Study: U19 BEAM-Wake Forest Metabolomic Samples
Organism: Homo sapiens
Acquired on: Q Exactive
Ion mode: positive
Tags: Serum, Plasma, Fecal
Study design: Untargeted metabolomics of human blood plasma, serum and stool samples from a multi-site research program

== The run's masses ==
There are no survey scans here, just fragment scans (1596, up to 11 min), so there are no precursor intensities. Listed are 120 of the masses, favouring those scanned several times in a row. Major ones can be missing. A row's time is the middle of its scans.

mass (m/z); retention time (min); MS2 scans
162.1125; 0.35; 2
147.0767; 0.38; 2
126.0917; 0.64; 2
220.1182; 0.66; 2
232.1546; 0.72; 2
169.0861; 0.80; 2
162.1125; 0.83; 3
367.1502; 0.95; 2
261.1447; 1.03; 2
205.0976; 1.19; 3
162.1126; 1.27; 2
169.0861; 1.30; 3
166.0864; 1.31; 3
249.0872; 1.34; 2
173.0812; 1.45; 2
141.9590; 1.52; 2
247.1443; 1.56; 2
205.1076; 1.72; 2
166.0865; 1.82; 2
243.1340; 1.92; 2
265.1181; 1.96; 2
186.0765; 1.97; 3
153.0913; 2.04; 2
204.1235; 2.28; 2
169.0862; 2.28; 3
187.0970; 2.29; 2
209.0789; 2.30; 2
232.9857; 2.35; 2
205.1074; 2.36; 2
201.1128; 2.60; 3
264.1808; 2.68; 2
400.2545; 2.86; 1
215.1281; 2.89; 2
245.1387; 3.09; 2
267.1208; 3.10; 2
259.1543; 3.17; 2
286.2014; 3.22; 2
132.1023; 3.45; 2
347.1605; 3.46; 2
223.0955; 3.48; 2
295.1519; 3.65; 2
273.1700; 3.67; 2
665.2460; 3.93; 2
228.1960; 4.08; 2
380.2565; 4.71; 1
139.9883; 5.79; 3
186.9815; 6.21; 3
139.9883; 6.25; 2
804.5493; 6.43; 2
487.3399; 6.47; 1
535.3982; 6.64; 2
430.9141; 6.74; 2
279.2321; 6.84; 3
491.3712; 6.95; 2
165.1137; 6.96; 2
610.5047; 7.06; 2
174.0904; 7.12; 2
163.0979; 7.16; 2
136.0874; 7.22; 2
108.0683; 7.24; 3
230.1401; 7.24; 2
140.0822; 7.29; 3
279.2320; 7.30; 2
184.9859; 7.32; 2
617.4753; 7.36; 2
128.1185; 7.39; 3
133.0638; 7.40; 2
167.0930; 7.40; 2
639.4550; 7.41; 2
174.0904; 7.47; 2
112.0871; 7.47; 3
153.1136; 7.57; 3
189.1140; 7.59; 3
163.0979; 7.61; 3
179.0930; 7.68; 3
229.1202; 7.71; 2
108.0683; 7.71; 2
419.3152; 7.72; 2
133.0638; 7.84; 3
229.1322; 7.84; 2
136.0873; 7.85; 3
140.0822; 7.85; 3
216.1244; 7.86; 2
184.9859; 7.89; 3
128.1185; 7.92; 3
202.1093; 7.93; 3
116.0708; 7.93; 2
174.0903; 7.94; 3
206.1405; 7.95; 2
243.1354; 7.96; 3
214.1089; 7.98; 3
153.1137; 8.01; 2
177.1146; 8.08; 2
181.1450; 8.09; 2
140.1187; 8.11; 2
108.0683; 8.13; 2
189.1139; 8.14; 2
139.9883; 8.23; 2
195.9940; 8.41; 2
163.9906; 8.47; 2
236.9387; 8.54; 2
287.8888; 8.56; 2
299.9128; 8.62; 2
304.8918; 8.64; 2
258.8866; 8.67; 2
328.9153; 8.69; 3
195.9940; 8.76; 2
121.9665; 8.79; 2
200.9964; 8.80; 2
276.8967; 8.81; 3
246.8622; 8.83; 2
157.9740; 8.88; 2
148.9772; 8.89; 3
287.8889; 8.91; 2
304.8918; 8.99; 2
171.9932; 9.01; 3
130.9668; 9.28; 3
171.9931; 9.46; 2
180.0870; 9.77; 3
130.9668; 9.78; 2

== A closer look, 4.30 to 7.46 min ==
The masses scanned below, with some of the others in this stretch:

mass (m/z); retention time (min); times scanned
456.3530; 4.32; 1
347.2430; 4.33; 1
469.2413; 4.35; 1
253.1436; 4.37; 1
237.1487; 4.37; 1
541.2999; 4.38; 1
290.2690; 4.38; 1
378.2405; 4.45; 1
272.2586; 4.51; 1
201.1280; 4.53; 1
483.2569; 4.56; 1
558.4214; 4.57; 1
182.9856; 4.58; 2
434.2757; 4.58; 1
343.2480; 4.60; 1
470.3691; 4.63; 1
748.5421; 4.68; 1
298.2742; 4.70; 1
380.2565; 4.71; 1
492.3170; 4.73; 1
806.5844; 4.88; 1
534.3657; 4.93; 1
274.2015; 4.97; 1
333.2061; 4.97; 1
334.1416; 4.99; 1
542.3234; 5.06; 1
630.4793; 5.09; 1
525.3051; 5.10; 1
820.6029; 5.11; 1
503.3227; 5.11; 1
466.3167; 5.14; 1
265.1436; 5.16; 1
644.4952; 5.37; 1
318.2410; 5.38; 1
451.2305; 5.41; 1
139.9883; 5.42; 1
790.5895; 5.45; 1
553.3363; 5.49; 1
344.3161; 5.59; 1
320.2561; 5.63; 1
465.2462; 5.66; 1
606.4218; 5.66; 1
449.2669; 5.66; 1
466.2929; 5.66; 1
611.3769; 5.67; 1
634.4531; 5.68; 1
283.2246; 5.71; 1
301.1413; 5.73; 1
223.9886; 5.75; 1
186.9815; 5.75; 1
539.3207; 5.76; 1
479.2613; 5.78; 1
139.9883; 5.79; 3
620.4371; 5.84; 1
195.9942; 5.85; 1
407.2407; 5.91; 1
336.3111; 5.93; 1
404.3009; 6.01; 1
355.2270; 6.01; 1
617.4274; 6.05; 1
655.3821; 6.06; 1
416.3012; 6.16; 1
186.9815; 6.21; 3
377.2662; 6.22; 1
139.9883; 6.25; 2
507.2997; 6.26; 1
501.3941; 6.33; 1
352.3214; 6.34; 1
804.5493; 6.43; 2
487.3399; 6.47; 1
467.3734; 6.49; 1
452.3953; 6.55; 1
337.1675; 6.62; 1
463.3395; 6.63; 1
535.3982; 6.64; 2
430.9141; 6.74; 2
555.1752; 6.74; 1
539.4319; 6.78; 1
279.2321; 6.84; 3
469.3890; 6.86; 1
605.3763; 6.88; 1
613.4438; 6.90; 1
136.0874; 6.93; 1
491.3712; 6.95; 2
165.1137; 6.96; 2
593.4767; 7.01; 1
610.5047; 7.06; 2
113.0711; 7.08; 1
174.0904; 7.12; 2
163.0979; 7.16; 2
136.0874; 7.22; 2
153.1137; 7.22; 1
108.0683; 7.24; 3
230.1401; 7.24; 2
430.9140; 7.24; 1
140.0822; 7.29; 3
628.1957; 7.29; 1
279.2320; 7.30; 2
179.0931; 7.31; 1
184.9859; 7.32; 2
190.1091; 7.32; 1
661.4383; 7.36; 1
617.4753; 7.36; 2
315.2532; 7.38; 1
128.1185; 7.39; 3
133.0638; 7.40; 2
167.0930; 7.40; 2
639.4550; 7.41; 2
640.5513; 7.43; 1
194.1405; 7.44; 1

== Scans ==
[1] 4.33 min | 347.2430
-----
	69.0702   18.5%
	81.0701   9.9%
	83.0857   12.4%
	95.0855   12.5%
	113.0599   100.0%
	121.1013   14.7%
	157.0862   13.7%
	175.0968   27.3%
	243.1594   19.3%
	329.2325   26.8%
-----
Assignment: C18H35O6+; most likely C18H34O6 as [M+H]+. No structure assigned. Estimated probability 0.95. Likely class: Fatty Acyls.
Peaks:
  329.2325 = C18H33O5+
  243.1594 = C13H23O4+
  175.0968 = C8H15O4+
  157.0862 = C8H13O3+
  121.1013 = C9H13+
  113.0599 = C6H9O2+
  95.0855 = C7H11+
  83.0857 = C6H11+
  81.0701 = C6H9+
  69.0702 = C5H9+
Candidates for C18H34O6 [M+H]+, with the chance of each:
  bis(5-hydroxypentyl) octanedioate, O=C(CCCCCCC(=O)OCCCCCO)OCCCCCO (10%)
  bis(3-hydroxy-2,2-dimethylpropyl) octanedioate, CC(C)(CO)COC(=O)CCCCCCC(=O)OCC(C)(C)CO (9%)
  other (81%)

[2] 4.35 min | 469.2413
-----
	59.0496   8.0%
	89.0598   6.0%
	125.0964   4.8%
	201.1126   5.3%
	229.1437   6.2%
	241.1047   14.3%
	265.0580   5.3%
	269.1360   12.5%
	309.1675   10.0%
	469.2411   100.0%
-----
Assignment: C22H38NaO9+; most likely C22H38O9 as [M+Na]+. No structure assigned. Estimated probability 0.95.
Peaks:
  469.2411 = C22H38NaO9+ (precursor)
  309.1675 = C15H26NaO5+
  269.1360 = C12H22NaO5+
  241.1047 = C10H18NaO5+
  229.1437 = C12H21O4+
  201.1126 = C10H17O4+
  125.0964 = C8H13O+
  89.0598 = C4H9O2+
  59.0496 = C3H7O+

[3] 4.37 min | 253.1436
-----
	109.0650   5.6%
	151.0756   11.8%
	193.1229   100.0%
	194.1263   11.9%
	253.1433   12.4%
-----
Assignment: C14H21O4+; most likely C14H20O4 as [M+H]+. No structure assigned. Estimated probability 0.94.
Peaks:
  253.1433 = C14H21O4+ (precursor)
  193.1229 = C12H17O2+
  151.0756 = C9H11O2+
  109.0650 = C7H9O+

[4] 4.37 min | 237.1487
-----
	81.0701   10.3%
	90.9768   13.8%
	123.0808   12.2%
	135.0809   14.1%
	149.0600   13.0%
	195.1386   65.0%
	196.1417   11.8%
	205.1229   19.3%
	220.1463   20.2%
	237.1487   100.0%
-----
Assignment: Ion formula C14H21O3+; adduct and structure open. Estimated probability 0.99.
Peaks:
  237.1487 = C14H21O3+ (precursor)
  220.1463 = C14H20O2+•
  205.1229 = C13H17O2+
  195.1386 = C12H19O2+
  149.0600 = C9H9O2+
  135.0809 = C9H11O+
  123.0808 = C8H11O+
  81.0701 = C6H9+

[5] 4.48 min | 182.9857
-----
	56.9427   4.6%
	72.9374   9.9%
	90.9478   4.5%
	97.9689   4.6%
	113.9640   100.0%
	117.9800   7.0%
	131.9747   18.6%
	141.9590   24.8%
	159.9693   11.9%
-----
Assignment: Likely inorganic or metal-containing ion. Estimated probability 0.80.

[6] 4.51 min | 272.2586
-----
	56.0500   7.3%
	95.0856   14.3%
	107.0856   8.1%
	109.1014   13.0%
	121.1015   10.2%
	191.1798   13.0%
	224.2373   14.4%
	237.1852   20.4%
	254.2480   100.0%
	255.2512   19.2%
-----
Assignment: C16H34NO2+; most likely C16H33NO2 as [M+H]+. No structure assigned. Estimated probability 0.97.
Peaks:
  254.2480 = C16H32NO+
  224.2373 = C15H30N+
  191.1798 = C14H23+
  121.1015 = C9H13+
  109.1014 = C8H13+
  107.0856 = C8H11+
  95.0856 = C7H11+
  56.0500 = C3H6N+

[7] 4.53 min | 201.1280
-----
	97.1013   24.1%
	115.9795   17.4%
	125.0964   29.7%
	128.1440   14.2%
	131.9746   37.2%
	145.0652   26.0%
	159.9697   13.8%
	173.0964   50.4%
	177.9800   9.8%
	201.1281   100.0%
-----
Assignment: Ion formula probably C14H17O+. Possibly formed in the source. Estimated probability 0.75.
Peaks:
  201.1281 = C14H17O+ (precursor)
  173.0964 = C12H13O+
  145.0652 = C10H9O+
  125.0964 = C8H13O+
  97.1013 = C7H13+

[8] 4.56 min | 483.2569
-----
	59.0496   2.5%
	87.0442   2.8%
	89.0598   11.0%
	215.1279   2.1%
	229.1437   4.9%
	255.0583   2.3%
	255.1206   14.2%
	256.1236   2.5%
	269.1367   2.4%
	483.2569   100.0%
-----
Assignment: C23H40NaO9+; most likely C23H40O9 as [M+Na]+. No structure assigned. Estimated probability 0.93.
Peaks:
  483.2569 = C23H40NaO9+ (precursor)
  269.1367 = C12H22NaO5+
  255.1206 = C11H20NaO5+
  229.1437 = C12H21O4+
  215.1279 = C11H19O4+
  89.0598 = C4H9O2+
  87.0442 = C4H7O2+
  59.0496 = C3H7O+

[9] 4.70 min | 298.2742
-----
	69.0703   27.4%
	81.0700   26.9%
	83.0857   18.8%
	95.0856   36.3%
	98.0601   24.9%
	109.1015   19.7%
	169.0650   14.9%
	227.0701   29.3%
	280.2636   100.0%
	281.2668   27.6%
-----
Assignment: Ion formula C18H36NO2+; adduct and structure open. Estimated probability 0.99.
Peaks:
  280.2636 = C18H34NO+
  109.1015 = C8H13+
  98.0601 = C5H8NO+
  95.0856 = C7H11+
  83.0857 = C6H11+
  81.0700 = C6H9+
  69.0703 = C5H9+

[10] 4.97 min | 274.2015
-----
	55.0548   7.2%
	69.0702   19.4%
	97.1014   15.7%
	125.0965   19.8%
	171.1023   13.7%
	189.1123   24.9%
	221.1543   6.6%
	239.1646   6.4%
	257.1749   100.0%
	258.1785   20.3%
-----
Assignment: Ion formula C14H28NO4+; adduct and structure open. Estimated probability 0.99.
Peaks:
  257.1749 = C14H25O4+
  239.1646 = C14H23O3+
  221.1543 = C14H21O2+
  189.1123 = C9H17O4+
  171.1023 = C9H15O3+
  125.0965 = C8H13O+
  97.1014 = C7H13+
  69.0702 = C5H9+
  55.0548 = C4H7+

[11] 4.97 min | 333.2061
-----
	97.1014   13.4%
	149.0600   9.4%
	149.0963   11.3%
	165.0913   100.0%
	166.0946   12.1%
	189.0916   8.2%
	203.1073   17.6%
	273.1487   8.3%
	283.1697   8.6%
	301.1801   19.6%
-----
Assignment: C20H29O4+; most likely C20H28O4 as [M+H]+. No structure assigned. Estimated probability 0.96.
Peaks:
  301.1801 = C19H25O3+
  283.1697 = C19H23O2+
  273.1487 = C17H21O3+
  203.1073 = C13H15O2+
  189.0916 = C12H13O2+
  165.0913 = C10H13O2+
  149.0963 = C10H13O+
  149.0600 = C9H9O2+
  97.1014 = C7H13+

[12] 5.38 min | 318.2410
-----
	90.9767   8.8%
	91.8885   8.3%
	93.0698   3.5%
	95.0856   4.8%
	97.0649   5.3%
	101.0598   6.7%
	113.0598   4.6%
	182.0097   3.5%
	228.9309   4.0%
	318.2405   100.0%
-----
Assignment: Ion formula probably C18H33NNaO2+. Another ion of the same compound would help confirm this.

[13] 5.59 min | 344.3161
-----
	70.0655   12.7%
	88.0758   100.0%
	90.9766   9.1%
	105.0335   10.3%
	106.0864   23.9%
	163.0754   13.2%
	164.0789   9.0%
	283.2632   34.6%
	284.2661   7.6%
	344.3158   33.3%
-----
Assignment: [M+H]+ of C20H41NO3; a weak lead is N,N-bis(2-hydroxyethyl)hexadecanamide, CCCCCCCCCCCCCCCC(=O)N(CCO)CCO or something close to it. Estimated probability 0.54.
Peaks:
  344.3158 = C20H42NO3+ (precursor)
  283.2632 = C18H35O2+
  106.0864 = C4H12NO2+
  88.0758 = C4H10NO+
  70.0655 = C4H8N+

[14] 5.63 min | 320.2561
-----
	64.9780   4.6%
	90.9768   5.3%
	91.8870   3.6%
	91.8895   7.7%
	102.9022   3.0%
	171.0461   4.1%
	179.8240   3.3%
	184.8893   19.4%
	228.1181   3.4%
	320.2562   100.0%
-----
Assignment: Ion formula probably C18H35NNaO2+. Another ion of the same compound would help confirm this.

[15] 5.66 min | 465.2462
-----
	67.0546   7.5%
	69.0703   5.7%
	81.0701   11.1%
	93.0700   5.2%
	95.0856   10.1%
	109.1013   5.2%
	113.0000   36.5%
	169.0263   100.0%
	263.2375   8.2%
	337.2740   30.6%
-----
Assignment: Ion formula probably C23H38NaO8+. Another ion of the same compound would help confirm this. Estimated probability 0.66.
Peaks:
  337.2740 = C21H37O3+
  263.2375 = C18H31O+
  109.1013 = C8H13+
  95.0856 = C7H11+
  93.0700 = C7H9+
  81.0701 = C6H9+
  69.0703 = C5H9+
  67.0546 = C5H7+

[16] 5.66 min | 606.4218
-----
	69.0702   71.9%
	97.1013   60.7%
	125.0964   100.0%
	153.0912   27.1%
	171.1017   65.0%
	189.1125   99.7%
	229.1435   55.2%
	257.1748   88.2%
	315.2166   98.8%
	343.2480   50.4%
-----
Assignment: C31H60NO10+; most likely C31H56O10 as [M+NH4]+. No structure assigned. Estimated probability 0.84.
Peaks:
  343.2480 = C19H35O5+
  315.2166 = C17H31O5+
  257.1748 = C14H25O4+
  229.1435 = C12H21O4+
  189.1125 = C9H17O4+
  171.1017 = C9H15O3+
  153.0912 = C9H13O2+
  125.0964 = C8H13O+
  97.1013 = C7H13+
  69.0702 = C5H9+

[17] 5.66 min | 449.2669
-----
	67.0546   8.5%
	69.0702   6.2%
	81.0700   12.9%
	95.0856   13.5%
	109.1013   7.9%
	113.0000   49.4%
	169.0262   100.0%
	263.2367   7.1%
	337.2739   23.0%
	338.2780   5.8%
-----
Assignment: [M+H]+ of C22H41O7P; a weak lead is CCCCCC=CCC=CCCCCCCCC(=O)OCC(O)COP(=O)(O)OC or something close to it. Estimated probability 0.52. Likely class: Glycerophospholipids.
Peaks:
  337.2739 = C21H37O3+
  263.2367 = C18H31O+
  169.0262 = C4H10O5P+
  113.0000 = CH6O4P+
  109.1013 = C8H13+
  95.0856 = C7H11+
  81.0700 = C6H9+
  69.0702 = C5H9+
  67.0546 = C5H7+
Candidates for C22H41O7P [M+H]+, with the chance of each:
  CCCCCC=CCC=CCCCCCCCC(=O)OCC(O)COP(=O)(O)OC (43%)
  CCCCCC=CCC=CCCCCCCCC(=O)OC(CO)COP(=O)(O)OC (in silico) (5%)
  other (52%)

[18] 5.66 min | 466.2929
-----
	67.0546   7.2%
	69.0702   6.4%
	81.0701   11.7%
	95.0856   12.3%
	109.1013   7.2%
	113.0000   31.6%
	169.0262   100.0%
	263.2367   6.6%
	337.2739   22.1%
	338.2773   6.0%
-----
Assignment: Appears at about the same time as scan 17, and together they fit one molecule, C22H41O7P, as [M+H]+ there and [M+NH4]+ here. [M+NH4]+ of C22H41O7P; a weak lead is CCCCCC=CCC=CCCCCCCCC(=O)OCC(O)COP(=O)(O)OC or something close to it. Estimated probability 0.58. Likely class: Glycerophospholipids.
Peaks:
  337.2739 = C21H37O3+
  263.2367 = C18H31O+
  169.0262 = C4H10O5P+
  113.0000 = CH6O4P+
  109.1013 = C8H13+
  95.0856 = C7H11+
  81.0701 = C6H9+
  69.0702 = C5H9+
  67.0546 = C5H7+

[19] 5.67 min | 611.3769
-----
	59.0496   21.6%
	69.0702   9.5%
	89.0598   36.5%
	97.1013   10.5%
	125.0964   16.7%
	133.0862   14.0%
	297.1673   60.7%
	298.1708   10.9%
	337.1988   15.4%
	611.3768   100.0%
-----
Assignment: Appears at about the same time as scan 16, and together they fit one molecule, C31H56O10, as [M+NH4]+ there and [M+Na]+ here. That would make the ion C31H56NaO10+.
Peaks:
  611.3768 = C31H56NaO10+ (precursor)
  337.1988 = C17H30NaO5+
  297.1673 = C14H26NaO5+
  133.0862 = C6H13O3+
  125.0964 = C8H13O+
  97.1013 = C7H13+
  89.0598 = C4H9O2+
  69.0702 = C5H9+
  59.0496 = C3H7O+

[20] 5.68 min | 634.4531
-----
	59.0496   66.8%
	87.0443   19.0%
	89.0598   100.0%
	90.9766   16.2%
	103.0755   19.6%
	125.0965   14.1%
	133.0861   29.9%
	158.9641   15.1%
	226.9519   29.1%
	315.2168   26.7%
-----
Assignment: C33H64NO10+; most likely C33H60O10 as [M+NH4]+. No structure assigned. Estimated probability 0.73.
Peaks:
  315.2168 = C17H31O5+
  133.0861 = C6H13O3+
  125.0965 = C8H13O+
  103.0755 = C5H11O2+
  89.0598 = C4H9O2+
  87.0443 = C4H7O2+
  59.0496 = C3H7O+

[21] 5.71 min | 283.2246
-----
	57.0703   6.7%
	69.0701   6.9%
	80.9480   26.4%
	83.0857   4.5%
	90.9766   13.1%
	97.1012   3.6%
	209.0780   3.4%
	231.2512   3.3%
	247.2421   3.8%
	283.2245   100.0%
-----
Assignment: Ion formula C15H32NaO3+; adduct and structure open. Another ion of the same compound would help confirm this.

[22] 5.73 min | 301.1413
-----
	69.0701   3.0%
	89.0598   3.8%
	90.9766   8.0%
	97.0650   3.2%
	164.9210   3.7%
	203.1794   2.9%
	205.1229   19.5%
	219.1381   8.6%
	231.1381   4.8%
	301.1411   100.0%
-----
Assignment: Ion formula probably C16H22NaO4+. A better scan would help confirm this. Estimated probability 0.73.
Peaks:
  301.1411 = C16H22NaO4+ (precursor)
  231.1381 = C15H19O2+
  219.1381 = C14H19O2+
  205.1229 = C13H17O2+
  97.0650 = C6H9O+
  69.0701 = C5H9+
Candidates for C16H22O4 [M+Na]+, with the chance of each:
  CC1=CC(OC=C2C(=O)C(C(C)C)CCC2C)OC1=O (8%)
  [(E)-5-(2,6-dimethoxyphenyl)-3-methylpent-3-enyl] acetate, COc1cccc(OC)c1CC=C(C)CCOC(C)=O (3%)
  2-[4-(4-methoxyphenyl)-2,2-dimethyloxan-4-yl]acetic acid, COc1ccc(C2(CC(=O)O)CCOC(C)(C)C2)cc1 (3%)
  other (86%)

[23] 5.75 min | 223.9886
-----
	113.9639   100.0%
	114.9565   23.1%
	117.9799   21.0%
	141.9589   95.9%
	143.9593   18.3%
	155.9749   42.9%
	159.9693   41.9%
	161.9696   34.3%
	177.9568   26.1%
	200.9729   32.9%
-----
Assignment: Likely inorganic or metal-containing ion. Estimated probability 0.80.

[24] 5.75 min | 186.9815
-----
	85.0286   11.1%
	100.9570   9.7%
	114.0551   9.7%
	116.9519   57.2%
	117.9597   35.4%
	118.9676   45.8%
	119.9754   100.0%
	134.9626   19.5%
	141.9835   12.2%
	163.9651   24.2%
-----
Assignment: Likely inorganic or metal-containing ion. Estimated probability 0.80.

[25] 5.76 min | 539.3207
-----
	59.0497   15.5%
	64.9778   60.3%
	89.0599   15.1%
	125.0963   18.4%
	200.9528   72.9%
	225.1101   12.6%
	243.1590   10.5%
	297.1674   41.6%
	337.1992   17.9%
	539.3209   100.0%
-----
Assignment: By mass alone: 125.0963 C8H13O+, 89.0599 C4H9O2+, 59.0497 C3H7O+. Often a marker: 89.0599 (polyethylene glycol unit); isomers are possible.

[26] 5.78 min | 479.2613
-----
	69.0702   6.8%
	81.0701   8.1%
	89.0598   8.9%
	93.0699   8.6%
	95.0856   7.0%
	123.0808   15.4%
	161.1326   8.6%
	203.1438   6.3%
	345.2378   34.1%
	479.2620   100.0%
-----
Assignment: Ion formula probably C24H40NaO8+. Another ion of the same compound would help confirm this. Estimated probability 0.72.
Peaks:
  479.2620 = C24H40NaO8+ (precursor)
  203.1438 = C14H19O+
  161.1326 = C12H17+
  123.0808 = C8H11O+
  95.0856 = C7H11+
  93.0699 = C7H9+
  89.0598 = C4H9O2+
  81.0701 = C6H9+
  69.0702 = C5H9+

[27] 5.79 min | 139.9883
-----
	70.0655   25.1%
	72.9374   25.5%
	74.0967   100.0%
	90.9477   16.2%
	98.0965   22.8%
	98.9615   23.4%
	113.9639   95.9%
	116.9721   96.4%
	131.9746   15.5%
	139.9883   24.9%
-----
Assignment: Likely inorganic or metal-containing ion. A better scan would help confirm this. Estimated probability 0.78.

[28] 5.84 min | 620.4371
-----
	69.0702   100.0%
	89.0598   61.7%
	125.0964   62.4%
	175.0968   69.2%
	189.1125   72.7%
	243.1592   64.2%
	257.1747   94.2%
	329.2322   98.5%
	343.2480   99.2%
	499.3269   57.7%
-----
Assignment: C32H62NO10+; most likely C32H58O10 as [M+NH4]+. No structure assigned. Estimated probability 0.91.
Peaks:
  343.2480 = C19H35O5+
  329.2322 = C18H33O5+
  257.1747 = C14H25O4+
  243.1592 = C13H23O4+
  189.1125 = C9H17O4+
  175.0968 = C8H15O4+
  125.0964 = C8H13O+
  89.0598 = C4H9O2+
  69.0702 = C5H9+

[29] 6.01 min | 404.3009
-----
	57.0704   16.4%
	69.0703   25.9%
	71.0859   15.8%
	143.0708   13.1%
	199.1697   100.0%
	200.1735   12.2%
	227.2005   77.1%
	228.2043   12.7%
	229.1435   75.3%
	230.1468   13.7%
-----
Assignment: C21H42NO6+; most likely C21H38O6 as [M+NH4]+. No structure assigned. Estimated probability 0.97.
Peaks:
  229.1435 = C12H21O4+
  227.2005 = C14H27O2+
  199.1697 = C12H23O2+
  143.0708 = C7H11O3+
  71.0859 = C5H11+
  69.0703 = C5H9+
  57.0704 = C4H9+
Candidates for C21H38O6 [M+NH4]+, with the chance of each:
  CCCCCCCCC(=O)OCC(C)OC(=O)CCCCCCCC(=O)O (in silico) (7%)
  CCCCCCCCC(=O)OCCCOC(=O)CCCCCCCC(=O)O (in silico) (5%)
  CCCCCCCCC(=O)OC(C)COC(=O)CCCCCCCC(=O)O (in silico) (3%)
  other (85%)

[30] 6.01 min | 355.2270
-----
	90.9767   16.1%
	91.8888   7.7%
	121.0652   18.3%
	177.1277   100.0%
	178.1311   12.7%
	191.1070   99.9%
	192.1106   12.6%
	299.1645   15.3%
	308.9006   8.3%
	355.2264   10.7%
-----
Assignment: C23H31O3+; most likely C23H30O3 as [M+H]+. No structure assigned. Estimated probability 0.95.
Peaks:
  355.2264 = C23H31O3+ (precursor)
  299.1645 = C19H23O3+
  191.1070 = C12H15O2+
  177.1277 = C12H17O+
  121.0652 = C8H9O+
Candidates for C23H30O3 [M+H]+, with the chance of each:
  Cc1cc(C(C)(C)C)cc(Cc2cc(C(C)(C)C)cc(C=O)c2O)c1O (14%)
  other (86%)

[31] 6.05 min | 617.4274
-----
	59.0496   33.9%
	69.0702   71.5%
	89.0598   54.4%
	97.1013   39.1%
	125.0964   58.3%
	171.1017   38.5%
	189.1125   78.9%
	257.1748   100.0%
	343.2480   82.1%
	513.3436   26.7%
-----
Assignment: C33H61O10+; most likely C33H60O10 as [M+H]+. No structure assigned. Estimated probability 0.92.
Peaks:
  513.3436 = C28H49O8+
  343.2480 = C19H35O5+
  257.1748 = C14H25O4+
  189.1125 = C9H17O4+
  171.1017 = C9H15O3+
  125.0964 = C8H13O+
  97.1013 = C7H13+
  89.0598 = C4H9O2+
  69.0702 = C5H9+
  59.0496 = C3H7O+

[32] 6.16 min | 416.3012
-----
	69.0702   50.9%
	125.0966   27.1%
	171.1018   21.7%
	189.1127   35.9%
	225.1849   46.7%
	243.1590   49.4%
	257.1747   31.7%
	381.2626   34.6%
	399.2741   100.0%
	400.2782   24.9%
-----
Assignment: C22H42NO6+; most likely C22H38O6 as [M+NH4]+. No structure assigned. Estimated probability 0.87.
Peaks:
  399.2741 = C22H39O6+
  257.1747 = C14H25O4+
  243.1590 = C13H23O4+
  225.1849 = C14H25O2+
  189.1127 = C9H17O4+
  171.1018 = C9H15O3+
  125.0966 = C8H13O+
  69.0702 = C5H9+

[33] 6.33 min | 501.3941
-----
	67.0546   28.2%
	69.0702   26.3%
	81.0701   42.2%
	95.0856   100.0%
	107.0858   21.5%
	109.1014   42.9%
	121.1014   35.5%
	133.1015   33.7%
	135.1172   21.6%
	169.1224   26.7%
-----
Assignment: Ion formula C32H53O4+; adduct and structure open. Estimated probability 0.97.
Peaks:
  169.1224 = C10H17O2+
  135.1172 = C10H15+
  133.1015 = C10H13+
  121.1014 = C9H13+
  109.1014 = C8H13+
  107.0858 = C8H11+
  95.0856 = C7H11+
  81.0701 = C6H9+
  69.0702 = C5H9+
  67.0546 = C5H7+

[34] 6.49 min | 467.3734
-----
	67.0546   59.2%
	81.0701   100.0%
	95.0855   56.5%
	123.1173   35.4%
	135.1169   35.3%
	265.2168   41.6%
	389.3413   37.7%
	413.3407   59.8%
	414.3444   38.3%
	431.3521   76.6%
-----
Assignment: Ion formula C28H51O5+; adduct and structure open. Estimated probability 0.91.
Peaks:
  431.3521 = C28H47O3+
  389.3413 = C26H45O2+
  265.2168 = C17H29O2+
  135.1169 = C10H15+
  123.1173 = C9H15+
  95.0855 = C7H11+
  81.0701 = C6H9+
  67.0546 = C5H7+

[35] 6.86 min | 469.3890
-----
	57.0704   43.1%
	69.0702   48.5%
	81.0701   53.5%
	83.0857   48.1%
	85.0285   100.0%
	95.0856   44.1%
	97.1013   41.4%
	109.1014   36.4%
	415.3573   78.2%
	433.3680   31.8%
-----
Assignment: Ion formula probably C28H53O5+. Another ion of the same compound would help confirm this. Estimated probability 0.84.
Peaks:
  433.3680 = C28H49O3+
  415.3573 = C28H47O2+
  109.1014 = C8H13+
  97.1013 = C7H13+
  95.0856 = C7H11+
  85.0285 = C4H5O2+
  83.0857 = C6H11+
  81.0701 = C6H9+
  69.0702 = C5H9+
  57.0704 = C4H9+

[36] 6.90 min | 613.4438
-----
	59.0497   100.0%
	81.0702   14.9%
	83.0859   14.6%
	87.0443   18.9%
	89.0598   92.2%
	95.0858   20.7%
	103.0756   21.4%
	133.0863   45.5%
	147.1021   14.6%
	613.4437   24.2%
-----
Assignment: Ion formula C36H62NaO6+; adduct and structure open. Another ion of the same compound would help confirm this. Estimated probability 0.92.
Peaks:
  613.4437 = C36H62NaO6+ (precursor)
  147.1021 = C7H15O3+
  103.0756 = C5H11O2+
  95.0858 = C7H11+
  87.0443 = C4H7O2+
  83.0859 = C6H11+
  81.0702 = C6H9+
  59.0497 = C3H7O+

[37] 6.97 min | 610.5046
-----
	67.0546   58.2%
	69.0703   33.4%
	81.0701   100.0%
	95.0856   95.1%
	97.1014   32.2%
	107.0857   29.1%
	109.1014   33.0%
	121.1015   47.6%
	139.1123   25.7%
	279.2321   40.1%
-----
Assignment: A weak lead: FA 36:4;O4, C36H64O6, [M+NH4]+. Estimated probability 0.51.
Peaks:
  279.2321 = C18H31O2+
  139.1123 = C9H15O+
  121.1015 = C9H13+
  109.1014 = C8H13+
  107.0857 = C8H11+
  97.1014 = C7H13+
  95.0856 = C7H11+
  81.0701 = C6H9+
  69.0703 = C5H9+
  67.0546 = C5H7+

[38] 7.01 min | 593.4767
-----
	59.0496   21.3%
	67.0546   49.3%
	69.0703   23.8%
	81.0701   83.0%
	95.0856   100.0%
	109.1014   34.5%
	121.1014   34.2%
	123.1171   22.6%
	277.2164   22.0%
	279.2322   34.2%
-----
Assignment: Elutes with scan 37, and the two masses fit one molecule, C36H64O6, as [M+NH4]+ there and [M+H]+ here. The ion is then C36H65O6+.
Peaks:
  279.2322 = C18H31O2+
  277.2164 = C18H29O2+
  123.1171 = C9H15+
  121.1014 = C9H13+
  109.1014 = C8H13+
  95.0856 = C7H11+
  81.0701 = C6H9+
  69.0703 = C5H9+
  67.0546 = C5H7+
  59.0496 = C3H7O+

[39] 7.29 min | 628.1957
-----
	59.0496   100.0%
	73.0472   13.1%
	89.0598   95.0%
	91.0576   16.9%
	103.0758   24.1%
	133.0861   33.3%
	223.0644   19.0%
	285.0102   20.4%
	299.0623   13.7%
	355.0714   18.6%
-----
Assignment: Likely siloxane background ion. A better scan would help confirm this. Estimated probability 0.93.

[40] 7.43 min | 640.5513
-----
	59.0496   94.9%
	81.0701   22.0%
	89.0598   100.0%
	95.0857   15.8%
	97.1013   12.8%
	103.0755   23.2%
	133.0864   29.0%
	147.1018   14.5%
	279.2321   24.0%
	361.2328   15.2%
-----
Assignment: By mass alone: 147.1018 C7H15O3+, 133.0864 C6H13O3+, 103.0755 C5H11O2+, 97.1013 C7H13+, 95.0857 C7H11+, 89.0598 C4H9O2+, 81.0701 C6H9+, 59.0496 C3H7O+. Often a marker: 133.0864 (polyethylene glycol unit), 89.0598 (polyethylene glycol unit); isomers are possible.

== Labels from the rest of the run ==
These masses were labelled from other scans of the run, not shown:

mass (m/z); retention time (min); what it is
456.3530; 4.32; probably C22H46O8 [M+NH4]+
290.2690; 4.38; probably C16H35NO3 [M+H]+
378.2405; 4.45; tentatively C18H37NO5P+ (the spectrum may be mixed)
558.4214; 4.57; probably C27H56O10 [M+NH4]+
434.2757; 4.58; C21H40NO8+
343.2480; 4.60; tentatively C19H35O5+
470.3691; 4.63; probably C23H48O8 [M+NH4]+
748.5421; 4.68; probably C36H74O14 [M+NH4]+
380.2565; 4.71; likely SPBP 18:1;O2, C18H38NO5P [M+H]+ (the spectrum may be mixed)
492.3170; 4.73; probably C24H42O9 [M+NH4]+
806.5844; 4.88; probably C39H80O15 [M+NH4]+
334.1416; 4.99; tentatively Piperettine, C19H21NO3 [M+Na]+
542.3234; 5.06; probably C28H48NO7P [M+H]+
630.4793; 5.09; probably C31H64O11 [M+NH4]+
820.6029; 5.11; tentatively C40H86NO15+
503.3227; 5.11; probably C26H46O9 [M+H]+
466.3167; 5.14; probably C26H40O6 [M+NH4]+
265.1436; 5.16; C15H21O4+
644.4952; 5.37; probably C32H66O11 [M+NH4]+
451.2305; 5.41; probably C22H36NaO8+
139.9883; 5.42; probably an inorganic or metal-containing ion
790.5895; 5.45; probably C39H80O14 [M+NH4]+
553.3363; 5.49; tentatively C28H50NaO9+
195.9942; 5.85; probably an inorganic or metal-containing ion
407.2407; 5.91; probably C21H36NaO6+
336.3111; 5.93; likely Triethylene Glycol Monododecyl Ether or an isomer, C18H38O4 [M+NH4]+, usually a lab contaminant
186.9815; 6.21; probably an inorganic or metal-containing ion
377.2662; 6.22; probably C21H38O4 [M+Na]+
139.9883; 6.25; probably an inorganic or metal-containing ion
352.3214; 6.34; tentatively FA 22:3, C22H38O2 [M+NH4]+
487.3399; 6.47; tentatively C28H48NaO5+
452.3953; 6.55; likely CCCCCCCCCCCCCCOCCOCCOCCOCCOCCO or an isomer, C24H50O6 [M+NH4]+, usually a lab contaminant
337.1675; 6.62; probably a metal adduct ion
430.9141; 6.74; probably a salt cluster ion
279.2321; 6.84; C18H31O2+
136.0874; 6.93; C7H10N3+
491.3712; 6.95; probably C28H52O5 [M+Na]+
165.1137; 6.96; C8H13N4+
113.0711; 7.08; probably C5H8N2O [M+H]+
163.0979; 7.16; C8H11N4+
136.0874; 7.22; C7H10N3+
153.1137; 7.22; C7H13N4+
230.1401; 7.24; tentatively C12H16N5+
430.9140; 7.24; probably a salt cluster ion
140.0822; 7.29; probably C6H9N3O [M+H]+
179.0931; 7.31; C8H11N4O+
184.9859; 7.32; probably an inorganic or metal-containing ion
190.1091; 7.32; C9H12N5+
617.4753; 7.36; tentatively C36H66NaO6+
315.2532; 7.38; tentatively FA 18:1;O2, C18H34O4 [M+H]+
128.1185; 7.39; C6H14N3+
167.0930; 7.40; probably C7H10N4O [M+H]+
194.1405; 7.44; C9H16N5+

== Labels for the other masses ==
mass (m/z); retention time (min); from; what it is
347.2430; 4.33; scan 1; probably C18H34O6 [M+H]+
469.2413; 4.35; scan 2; probably C22H38O9 [M+Na]+
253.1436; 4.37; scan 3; probably C14H20O4 [M+H]+
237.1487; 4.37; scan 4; C14H21O3+
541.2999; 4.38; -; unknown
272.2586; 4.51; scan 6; probably C16H33NO2 [M+H]+
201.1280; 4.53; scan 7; tentatively C14H17O+
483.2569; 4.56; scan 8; probably C23H40O9 [M+Na]+
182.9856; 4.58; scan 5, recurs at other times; probably an inorganic or metal-containing ion (perhaps background, or a peak's tail)
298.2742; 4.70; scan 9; C18H36NO2+
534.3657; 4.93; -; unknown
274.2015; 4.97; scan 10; C14H28NO4+
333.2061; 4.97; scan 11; probably C20H28O4 [M+H]+
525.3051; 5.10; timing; probably [M+Na]+ of the molecule that gives 503.3227 (C26H46O9)
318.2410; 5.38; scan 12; tentatively C18H33NNaO2+
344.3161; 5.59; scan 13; tentatively N,N-bis(2-hydroxyethyl)hexadecanamide or an isomer, C20H41NO3 [M+H]+, usually a lab contaminant
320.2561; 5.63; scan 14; tentatively C18H35NNaO2+
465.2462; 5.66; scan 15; tentatively C23H38NaO8+
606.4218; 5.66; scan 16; probably C31H56O10 [M+NH4]+
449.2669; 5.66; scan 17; tentatively CCCCCC=CCC=CCCCCCCCC(=O)OCC(O)COP(=O)(O)OC or an isomer, C22H41O7P [M+H]+
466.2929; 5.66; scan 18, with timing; probably [M+NH4]+ of the molecule that gives 449.2669 (tentatively CCCCCC=CCC=CCCCCCCCC(=O)OCC(O)COP(=O)(O)OC or an isomer)
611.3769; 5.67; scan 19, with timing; probably [M+Na]+ of the molecule that gives 606.4218 (C31H56O10)
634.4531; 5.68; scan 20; probably C33H60O10 [M+NH4]+
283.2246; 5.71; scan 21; probably C15H32NaO3+
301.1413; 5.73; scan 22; tentatively C16H22NaO4+
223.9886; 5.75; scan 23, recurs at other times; probably an inorganic or metal-containing ion (perhaps background, or a peak's tail)
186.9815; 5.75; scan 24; probably an inorganic or metal-containing ion
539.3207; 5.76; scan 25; unknown
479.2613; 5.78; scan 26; tentatively C24H40NaO8+
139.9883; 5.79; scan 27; probably an inorganic or metal-containing ion
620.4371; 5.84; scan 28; probably C32H58O10 [M+NH4]+
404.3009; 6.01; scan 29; probably C21H38O6 [M+NH4]+
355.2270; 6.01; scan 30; probably C23H30O3 [M+H]+
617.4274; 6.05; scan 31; probably C33H60O10 [M+H]+
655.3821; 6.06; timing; probably [M+K]+ of the molecule that gives 617.4274 (C33H60O10)
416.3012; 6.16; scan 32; probably C22H38O6 [M+NH4]+
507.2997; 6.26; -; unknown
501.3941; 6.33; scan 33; C32H53O4+
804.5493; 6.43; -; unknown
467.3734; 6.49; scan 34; C28H51O5+
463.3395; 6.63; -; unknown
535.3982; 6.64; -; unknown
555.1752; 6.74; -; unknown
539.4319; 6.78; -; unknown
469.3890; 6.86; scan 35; tentatively C28H53O5+
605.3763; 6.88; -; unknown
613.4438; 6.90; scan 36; probably C36H62NaO6+
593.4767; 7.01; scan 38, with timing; probably [M+H]+ of the molecule that gives 610.5047 (tentatively FA 36:4;O4)
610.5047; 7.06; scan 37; tentatively FA 36:4;O4, C36H64O6 [M+NH4]+
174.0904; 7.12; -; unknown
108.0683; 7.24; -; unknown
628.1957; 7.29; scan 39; probably a siloxane background ion
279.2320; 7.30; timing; probably [M+H-2H2O]+ of the molecule that gives 315.2532 (tentatively FA 18:1;O2)
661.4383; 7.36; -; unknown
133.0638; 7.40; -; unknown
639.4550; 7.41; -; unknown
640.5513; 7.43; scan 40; unknown

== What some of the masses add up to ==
- At 5.11 min, 2 masses probably come from one molecule, C26H46O9: 503.3227 [M+H]+ and 525.3051 [M+Na]+.
- At 5.66 min, 2 masses probably come from one molecule, C31H56O10: 606.4218 [M+NH4]+ and 611.3769 [M+Na]+.
- At 5.66 min, 2 masses probably come from one molecule, tentatively CCCCCC=CCC=CCCCCCCCC(=O)OCC(O)COP(=O)(O)OC or an isomer (C22H41O7P): 449.2669 [M+H]+ and 466.2929 [M+NH4]+.
- At 6.05 min, 2 masses probably come from one molecule, C33H60O10: 617.4274 [M+H]+ and 655.3821 [M+K]+.
- At 7.06 min, 2 masses probably come from one molecule, tentatively FA 36:4;O4 (C36H64O6): 610.5047 [M+NH4]+ and 593.4767 [M+H]+.
- At 7.38 min, 2 masses probably come from one molecule, tentatively FA 18:1;O2 (C18H34O4): 315.2532 [M+H]+ and 279.2320 [M+H-2H2O]+.